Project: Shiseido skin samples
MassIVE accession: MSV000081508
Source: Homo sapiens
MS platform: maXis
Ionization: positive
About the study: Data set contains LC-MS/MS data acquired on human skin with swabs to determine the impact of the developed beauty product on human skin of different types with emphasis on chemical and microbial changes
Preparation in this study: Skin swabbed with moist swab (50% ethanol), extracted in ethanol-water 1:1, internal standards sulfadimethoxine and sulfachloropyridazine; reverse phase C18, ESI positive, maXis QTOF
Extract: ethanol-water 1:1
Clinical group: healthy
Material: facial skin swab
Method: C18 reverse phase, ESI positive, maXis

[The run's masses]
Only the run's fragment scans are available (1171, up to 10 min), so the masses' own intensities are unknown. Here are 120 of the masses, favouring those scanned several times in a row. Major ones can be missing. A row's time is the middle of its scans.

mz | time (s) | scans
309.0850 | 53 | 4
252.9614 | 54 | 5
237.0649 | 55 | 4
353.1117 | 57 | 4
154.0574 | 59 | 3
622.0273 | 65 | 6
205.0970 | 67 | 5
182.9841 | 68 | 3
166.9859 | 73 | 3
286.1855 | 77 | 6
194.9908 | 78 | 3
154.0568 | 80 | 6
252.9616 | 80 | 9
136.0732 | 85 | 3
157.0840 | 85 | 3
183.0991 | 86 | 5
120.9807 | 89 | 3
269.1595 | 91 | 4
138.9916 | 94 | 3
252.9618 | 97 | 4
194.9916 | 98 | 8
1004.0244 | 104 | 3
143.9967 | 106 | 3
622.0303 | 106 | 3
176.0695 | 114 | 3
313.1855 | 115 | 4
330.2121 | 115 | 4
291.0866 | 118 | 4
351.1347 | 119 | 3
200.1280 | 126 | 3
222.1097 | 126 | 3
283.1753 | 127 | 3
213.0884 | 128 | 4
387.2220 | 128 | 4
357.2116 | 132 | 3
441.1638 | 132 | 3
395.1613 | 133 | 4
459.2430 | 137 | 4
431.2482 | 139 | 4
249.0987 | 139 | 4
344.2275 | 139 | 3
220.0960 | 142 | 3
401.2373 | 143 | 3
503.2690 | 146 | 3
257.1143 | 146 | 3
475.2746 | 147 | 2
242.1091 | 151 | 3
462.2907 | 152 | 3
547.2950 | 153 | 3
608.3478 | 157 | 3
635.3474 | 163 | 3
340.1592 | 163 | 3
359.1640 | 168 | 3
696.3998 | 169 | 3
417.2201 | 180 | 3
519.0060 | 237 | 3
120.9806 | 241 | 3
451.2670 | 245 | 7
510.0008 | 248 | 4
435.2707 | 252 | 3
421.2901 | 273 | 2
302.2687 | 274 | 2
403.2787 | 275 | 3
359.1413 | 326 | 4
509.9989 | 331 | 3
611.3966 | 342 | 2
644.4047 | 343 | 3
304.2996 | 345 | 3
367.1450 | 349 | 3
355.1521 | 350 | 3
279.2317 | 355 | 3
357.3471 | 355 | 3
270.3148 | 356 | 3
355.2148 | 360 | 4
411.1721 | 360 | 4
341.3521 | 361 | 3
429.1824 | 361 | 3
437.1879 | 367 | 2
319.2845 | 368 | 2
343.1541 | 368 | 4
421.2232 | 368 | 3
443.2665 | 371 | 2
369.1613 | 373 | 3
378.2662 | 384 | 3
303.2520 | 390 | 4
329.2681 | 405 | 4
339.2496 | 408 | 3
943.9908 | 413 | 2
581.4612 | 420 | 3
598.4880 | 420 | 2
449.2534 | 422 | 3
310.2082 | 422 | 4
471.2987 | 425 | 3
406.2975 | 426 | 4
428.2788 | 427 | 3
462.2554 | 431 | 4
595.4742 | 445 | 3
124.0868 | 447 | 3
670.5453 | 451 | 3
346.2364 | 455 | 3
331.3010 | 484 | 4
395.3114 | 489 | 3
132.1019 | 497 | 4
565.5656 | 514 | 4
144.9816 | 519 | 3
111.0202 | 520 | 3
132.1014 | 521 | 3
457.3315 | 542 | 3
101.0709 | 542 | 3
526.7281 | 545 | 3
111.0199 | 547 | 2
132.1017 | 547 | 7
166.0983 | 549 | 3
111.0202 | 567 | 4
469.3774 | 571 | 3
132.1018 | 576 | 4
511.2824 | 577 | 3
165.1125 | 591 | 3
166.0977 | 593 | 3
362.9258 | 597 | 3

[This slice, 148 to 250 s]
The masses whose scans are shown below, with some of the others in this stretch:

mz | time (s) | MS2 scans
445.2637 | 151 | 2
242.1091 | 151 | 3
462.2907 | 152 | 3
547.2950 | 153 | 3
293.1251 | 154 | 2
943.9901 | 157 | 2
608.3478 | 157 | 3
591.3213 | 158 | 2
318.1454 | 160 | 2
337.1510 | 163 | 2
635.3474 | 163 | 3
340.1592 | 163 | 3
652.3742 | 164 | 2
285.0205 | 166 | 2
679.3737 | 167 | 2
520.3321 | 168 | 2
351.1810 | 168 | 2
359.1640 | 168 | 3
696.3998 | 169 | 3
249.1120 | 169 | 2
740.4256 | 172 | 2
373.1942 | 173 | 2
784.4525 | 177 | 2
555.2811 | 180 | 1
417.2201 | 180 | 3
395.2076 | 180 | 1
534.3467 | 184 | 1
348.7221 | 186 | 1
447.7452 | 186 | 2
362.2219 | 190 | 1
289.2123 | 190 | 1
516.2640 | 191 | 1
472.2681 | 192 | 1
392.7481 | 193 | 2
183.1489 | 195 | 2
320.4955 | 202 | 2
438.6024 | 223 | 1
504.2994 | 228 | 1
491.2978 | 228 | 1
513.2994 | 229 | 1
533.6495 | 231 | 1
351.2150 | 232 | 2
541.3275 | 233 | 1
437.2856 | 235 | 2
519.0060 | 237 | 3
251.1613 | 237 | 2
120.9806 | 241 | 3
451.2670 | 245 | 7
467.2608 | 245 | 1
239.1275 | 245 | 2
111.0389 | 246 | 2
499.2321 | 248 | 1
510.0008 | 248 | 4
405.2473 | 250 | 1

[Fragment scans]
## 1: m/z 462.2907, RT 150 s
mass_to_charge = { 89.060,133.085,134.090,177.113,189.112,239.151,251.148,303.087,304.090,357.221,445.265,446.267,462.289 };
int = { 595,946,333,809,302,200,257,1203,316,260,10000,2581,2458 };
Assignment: Neutral losses: NH3 to 445.265. C19H44NO11+; most likely C19H40O11 as [M+NH4]+. No structure assigned. Confidence 0.85. Class: Glycerolipids.
Ranked candidates for C19H40O11 [M+NH4]+:
OCCOCCOCCOCCOCCOCC(O)COCCOCCOCCO (in silico) 0.09
OCCOCCOCCOCCOCC(O)COCCOCCOCCOCCO (in silico) 0.07
none of these 0.84

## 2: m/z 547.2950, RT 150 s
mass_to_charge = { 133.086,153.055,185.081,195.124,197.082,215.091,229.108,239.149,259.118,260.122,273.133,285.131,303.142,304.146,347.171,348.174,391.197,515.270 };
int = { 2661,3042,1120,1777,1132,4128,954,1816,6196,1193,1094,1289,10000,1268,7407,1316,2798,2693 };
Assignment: Neutral losses: CH4O to 515.270. No formula scored well. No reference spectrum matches.

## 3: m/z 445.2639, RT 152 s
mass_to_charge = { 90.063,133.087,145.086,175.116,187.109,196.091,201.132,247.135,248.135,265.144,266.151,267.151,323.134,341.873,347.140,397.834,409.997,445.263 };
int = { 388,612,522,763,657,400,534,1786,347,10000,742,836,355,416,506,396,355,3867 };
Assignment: Elutes with scan 1, and the two masses fit one molecule, C19H40O11, as [M+NH4]+ there and [M+H]+ here. The ion is then C19H41O11+.

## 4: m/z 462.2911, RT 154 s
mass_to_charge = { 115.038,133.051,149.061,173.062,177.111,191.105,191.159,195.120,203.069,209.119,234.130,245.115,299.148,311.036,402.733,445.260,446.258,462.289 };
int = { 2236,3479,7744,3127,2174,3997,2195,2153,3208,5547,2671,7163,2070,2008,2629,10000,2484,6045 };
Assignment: The ion is C19H44NO11+. Confidence 0.96. Class: Glycerolipids. This scan alone may not settle the call.

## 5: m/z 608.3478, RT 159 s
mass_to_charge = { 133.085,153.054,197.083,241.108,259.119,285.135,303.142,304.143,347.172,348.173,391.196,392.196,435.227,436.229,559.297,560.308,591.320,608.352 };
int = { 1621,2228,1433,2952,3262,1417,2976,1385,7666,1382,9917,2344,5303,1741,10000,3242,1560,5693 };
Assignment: Neutral losses: NH3 to 591.320. No formula scored well. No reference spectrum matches.

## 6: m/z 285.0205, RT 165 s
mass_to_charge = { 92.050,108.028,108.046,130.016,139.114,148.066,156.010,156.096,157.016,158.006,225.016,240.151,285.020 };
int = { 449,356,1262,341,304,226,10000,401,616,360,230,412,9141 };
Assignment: Fragments: 156.010 C6H6NO2S+, 108.046 C6H6NO+, 92.050 C6H6N+. [M+H]+ of C10H9ClN4O2S, probably Sulfachloropyridazine, Nc1ccc(S(=O)(=O)Nc2ccc(Cl)nn2)cc1. Confidence 0.89. Class: Benzene and substituted derivatives.
Ranked candidates for C10H9ClN4O2S [M+H]+:
Sulfachloropyridazine, Nc1ccc(S(=O)(=O)Nc2ccc(Cl)nn2)cc1 0.89
Sulfaclozine, Nc1ccc(S(=O)(=O)Nc2cncc(Cl)n2)cc1 0.04
none of these 0.07

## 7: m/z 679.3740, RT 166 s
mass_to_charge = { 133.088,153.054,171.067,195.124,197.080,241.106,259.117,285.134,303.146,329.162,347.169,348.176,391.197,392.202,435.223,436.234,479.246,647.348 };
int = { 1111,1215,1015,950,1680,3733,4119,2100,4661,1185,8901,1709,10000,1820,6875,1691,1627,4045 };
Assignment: Neutral losses: CH4O to 647.348. Formula candidates: C36H55O12+, score 0.09. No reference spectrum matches.

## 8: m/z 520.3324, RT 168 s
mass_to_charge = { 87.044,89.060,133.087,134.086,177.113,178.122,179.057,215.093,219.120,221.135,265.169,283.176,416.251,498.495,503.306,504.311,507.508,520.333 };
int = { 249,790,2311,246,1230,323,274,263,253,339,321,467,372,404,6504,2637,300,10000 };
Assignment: Neutral losses: NH3 to 503.306. [M+NH4]+ of C22H46O12, probably undecaethylene glycol, OCCOCCOCCOCCOCCOCCOCCOCCOCCOCCOCCO. Confidence 0.82. Class: Organooxygen compounds.
Ranked candidates for C22H46O12 [M+NH4]+:
undecaethylene glycol, OCCOCCOCCOCCOCCOCCOCCOCCOCCOCCOCCO 0.82
none of these 0.18

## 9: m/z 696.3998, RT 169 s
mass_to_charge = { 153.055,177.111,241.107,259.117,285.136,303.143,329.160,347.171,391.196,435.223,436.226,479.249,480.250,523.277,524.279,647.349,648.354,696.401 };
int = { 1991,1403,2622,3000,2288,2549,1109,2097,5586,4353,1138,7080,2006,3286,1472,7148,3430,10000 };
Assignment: No formula scored well. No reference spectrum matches.

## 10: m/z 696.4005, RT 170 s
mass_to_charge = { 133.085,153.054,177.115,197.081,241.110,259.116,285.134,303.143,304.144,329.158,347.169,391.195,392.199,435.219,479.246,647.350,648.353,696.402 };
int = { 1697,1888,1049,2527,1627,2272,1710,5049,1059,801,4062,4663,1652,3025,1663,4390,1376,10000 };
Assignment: No formula scored well. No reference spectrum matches.

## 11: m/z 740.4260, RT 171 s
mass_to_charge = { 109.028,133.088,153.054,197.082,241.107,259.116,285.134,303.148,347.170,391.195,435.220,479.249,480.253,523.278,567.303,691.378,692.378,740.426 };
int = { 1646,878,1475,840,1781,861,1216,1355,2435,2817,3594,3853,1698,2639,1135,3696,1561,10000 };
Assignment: Formula candidates: C44H58N3O7+, score 0.08. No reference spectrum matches.

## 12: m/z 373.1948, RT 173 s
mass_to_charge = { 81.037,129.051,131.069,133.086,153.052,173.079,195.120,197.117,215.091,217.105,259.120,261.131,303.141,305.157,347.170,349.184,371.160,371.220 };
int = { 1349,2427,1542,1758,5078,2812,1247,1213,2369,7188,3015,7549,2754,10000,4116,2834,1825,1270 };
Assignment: No formula scored well. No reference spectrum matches.

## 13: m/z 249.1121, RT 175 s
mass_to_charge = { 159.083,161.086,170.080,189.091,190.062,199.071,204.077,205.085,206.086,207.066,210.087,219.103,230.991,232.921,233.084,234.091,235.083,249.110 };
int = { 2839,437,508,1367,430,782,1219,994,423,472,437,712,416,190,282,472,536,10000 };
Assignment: Neutral losses: CH2O to 219.103, C3H6 to 207.066, C2H4O2 to 189.091. Fragment formulas: 219.103 C13H15O3+, 207.066 C11H11O4+, 205.085 C12H13O3+, 189.091 C12H13O2+. Tentative composition C14H17O4+. Confidence 0.79.

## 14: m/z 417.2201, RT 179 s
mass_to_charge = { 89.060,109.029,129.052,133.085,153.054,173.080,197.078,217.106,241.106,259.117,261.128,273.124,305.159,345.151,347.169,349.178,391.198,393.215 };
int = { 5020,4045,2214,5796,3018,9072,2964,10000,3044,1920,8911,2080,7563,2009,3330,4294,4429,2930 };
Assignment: By mass alone: 89.060 C4H9O2+. No formula scored well. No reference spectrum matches.

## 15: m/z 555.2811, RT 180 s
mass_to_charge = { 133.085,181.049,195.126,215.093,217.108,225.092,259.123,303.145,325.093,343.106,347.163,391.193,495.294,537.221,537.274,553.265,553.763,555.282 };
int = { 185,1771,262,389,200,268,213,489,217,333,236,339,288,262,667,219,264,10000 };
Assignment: Neutral losses: H2O to 537.274. Formula candidates: C29H39N4O7+, score 0.17. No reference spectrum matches.

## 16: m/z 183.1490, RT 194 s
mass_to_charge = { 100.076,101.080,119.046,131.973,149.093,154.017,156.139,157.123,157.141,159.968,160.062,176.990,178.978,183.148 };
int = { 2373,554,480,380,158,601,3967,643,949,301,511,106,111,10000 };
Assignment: Neutral losses: HCN to 156.139. C10H19N2O+; most likely C10H18N2O as [M+H]+. No structure assigned. This scan alone may not settle the call. Confidence 0.89.

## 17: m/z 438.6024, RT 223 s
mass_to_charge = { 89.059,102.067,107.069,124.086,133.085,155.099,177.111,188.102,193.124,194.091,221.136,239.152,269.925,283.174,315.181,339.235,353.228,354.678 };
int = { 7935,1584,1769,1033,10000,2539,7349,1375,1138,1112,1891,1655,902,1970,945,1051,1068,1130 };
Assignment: By mass alone: 107.069 C4H11O3+, 89.059 C4H9O2+. No formula scored well. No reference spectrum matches.

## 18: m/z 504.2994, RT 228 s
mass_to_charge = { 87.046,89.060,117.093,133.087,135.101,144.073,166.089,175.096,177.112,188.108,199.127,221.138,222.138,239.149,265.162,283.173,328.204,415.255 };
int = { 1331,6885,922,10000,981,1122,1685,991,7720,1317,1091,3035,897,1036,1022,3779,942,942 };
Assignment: By mass alone: 135.101 C6H15O3+, 117.093 C6H13O2+, 89.060 C4H9O2+, 87.046 C4H7O2+. No formula scored well. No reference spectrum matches.

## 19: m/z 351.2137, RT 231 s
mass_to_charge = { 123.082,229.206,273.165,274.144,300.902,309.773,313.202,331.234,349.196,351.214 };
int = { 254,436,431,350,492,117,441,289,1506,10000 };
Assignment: Neutral losses: C6H6 to 273.165. By mass alone: 123.082 C8H11O+. No formula scored well. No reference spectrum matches.

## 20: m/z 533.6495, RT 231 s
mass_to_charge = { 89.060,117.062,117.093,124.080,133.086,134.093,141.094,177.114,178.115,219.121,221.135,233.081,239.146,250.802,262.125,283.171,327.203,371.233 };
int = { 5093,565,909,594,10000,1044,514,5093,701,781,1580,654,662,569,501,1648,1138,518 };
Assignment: By mass alone: 117.093 C6H13O2+, 89.060 C4H9O2+. No formula scored well. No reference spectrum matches.

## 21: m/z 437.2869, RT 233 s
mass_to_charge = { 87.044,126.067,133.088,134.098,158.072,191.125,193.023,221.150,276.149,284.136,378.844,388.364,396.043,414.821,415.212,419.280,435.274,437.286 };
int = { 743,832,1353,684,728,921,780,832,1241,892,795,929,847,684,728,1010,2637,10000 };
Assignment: Neutral losses: H2O to 419.280. By mass alone: 87.044 C4H7O2+. No formula scored well. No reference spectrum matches.

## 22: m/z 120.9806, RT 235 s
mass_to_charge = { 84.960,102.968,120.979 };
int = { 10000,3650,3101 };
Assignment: Reads as inorganic or metal-containing ion. This scan alone may not settle the call. Confidence 0.77.

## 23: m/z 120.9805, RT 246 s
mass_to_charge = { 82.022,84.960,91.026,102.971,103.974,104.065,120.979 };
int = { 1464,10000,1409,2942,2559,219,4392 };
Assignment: Reads as inorganic or metal-containing ion. This scan alone may not settle the call. Confidence 0.74.

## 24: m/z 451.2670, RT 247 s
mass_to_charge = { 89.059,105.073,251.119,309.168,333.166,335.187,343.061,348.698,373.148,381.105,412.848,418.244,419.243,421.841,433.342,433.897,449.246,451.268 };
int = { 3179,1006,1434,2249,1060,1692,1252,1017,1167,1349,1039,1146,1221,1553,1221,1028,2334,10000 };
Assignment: Neutral losses: CH4O to 419.243. By mass alone: 89.059 C4H9O2+. No formula scored well. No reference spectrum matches.

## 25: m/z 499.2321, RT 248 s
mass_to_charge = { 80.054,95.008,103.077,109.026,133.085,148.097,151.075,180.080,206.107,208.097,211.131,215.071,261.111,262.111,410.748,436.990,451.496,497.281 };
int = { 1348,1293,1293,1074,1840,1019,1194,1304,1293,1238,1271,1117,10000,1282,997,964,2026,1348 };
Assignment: Tentative composition C26H36NaO8+. This scan alone may not settle the call. Confidence 0.83.

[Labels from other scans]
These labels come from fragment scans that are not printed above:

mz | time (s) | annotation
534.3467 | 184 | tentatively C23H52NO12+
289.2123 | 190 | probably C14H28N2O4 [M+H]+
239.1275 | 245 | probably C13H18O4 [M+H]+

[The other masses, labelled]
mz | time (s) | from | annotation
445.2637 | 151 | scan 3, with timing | probably [M+H]+ of the molecule that gives 462.2907 (C19H40O11)
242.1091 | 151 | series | probably a PEG-type polymer or detergent, in a series 44.026 Da apart in neutral mass
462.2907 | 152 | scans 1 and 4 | probably C19H40O11 [M+NH4]+
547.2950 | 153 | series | probably a PEG-type polymer or detergent, in a series 44.026 Da apart in neutral mass
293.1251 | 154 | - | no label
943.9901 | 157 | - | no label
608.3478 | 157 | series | probably a PEG-type polymer or detergent, in a series 44.026 Da apart in neutral mass
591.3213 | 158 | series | probably a PEG-type polymer or detergent, in a series 44.026 Da apart in neutral mass
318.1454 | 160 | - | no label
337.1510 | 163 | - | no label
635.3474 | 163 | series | probably a PEG-type polymer or detergent, in a series 44.026 Da apart in neutral mass
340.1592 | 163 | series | probably a PEG-type polymer or detergent, in a series 44.026 Da apart in neutral mass
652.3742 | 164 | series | probably a PEG-type polymer or detergent, in a series 44.026 Da apart in neutral mass
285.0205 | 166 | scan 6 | likely Sulfachloropyridazine, C10H9ClN4O2S [M+H]+, often an added standard
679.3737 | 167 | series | probably a PEG-type polymer or detergent, in a series 44.026 Da apart in neutral mass
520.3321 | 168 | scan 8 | likely undecaethylene glycol, C22H46O12 [M+NH4]+, usually a lab contaminant
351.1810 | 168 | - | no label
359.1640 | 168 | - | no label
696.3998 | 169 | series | probably a PEG-type polymer or detergent, in a series 44.026 Da apart in neutral mass
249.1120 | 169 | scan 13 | tentatively C14H17O4+
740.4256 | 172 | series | probably a PEG-type polymer or detergent, in a series 44.026 Da apart in neutral mass
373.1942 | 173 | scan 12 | no label
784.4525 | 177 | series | probably a PEG-type polymer or detergent, in a series 44.026 Da apart in neutral mass
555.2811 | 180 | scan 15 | no label
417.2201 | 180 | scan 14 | no label
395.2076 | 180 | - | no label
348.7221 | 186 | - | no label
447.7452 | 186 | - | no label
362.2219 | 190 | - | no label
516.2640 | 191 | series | probably a PEG-type polymer or detergent, in a series 44.026 Da apart in neutral mass
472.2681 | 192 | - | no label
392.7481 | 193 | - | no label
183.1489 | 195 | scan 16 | probably C10H18N2O [M+H]+
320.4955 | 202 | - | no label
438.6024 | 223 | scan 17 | no label
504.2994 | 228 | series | probably a PEG-type polymer or detergent, in a series 44.026 Da apart in neutral mass
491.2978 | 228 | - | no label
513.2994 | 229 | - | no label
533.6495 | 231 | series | probably a PEG-type polymer or detergent, in a series 44.026 Da apart in neutral mass
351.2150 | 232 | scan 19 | no label
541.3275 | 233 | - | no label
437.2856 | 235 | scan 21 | no label
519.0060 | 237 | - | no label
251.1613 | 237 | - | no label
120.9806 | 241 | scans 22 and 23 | probably an inorganic or metal-containing ion
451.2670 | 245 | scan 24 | no label
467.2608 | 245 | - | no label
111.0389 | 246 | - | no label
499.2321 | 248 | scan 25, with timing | probably [2M+Na]+ of the molecule that gives 239.1275 (C13H18O4)
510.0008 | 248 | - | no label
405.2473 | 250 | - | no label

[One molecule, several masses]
- At 152 s, 2 masses probably come from one molecule, C19H40O11: 462.2907 [M+NH4]+ and 445.2637 [M+H]+.
- At 245 s, 2 masses probably come from one molecule, C13H18O4: 239.1275 [M+H]+ and 499.2321 [2M+Na]+.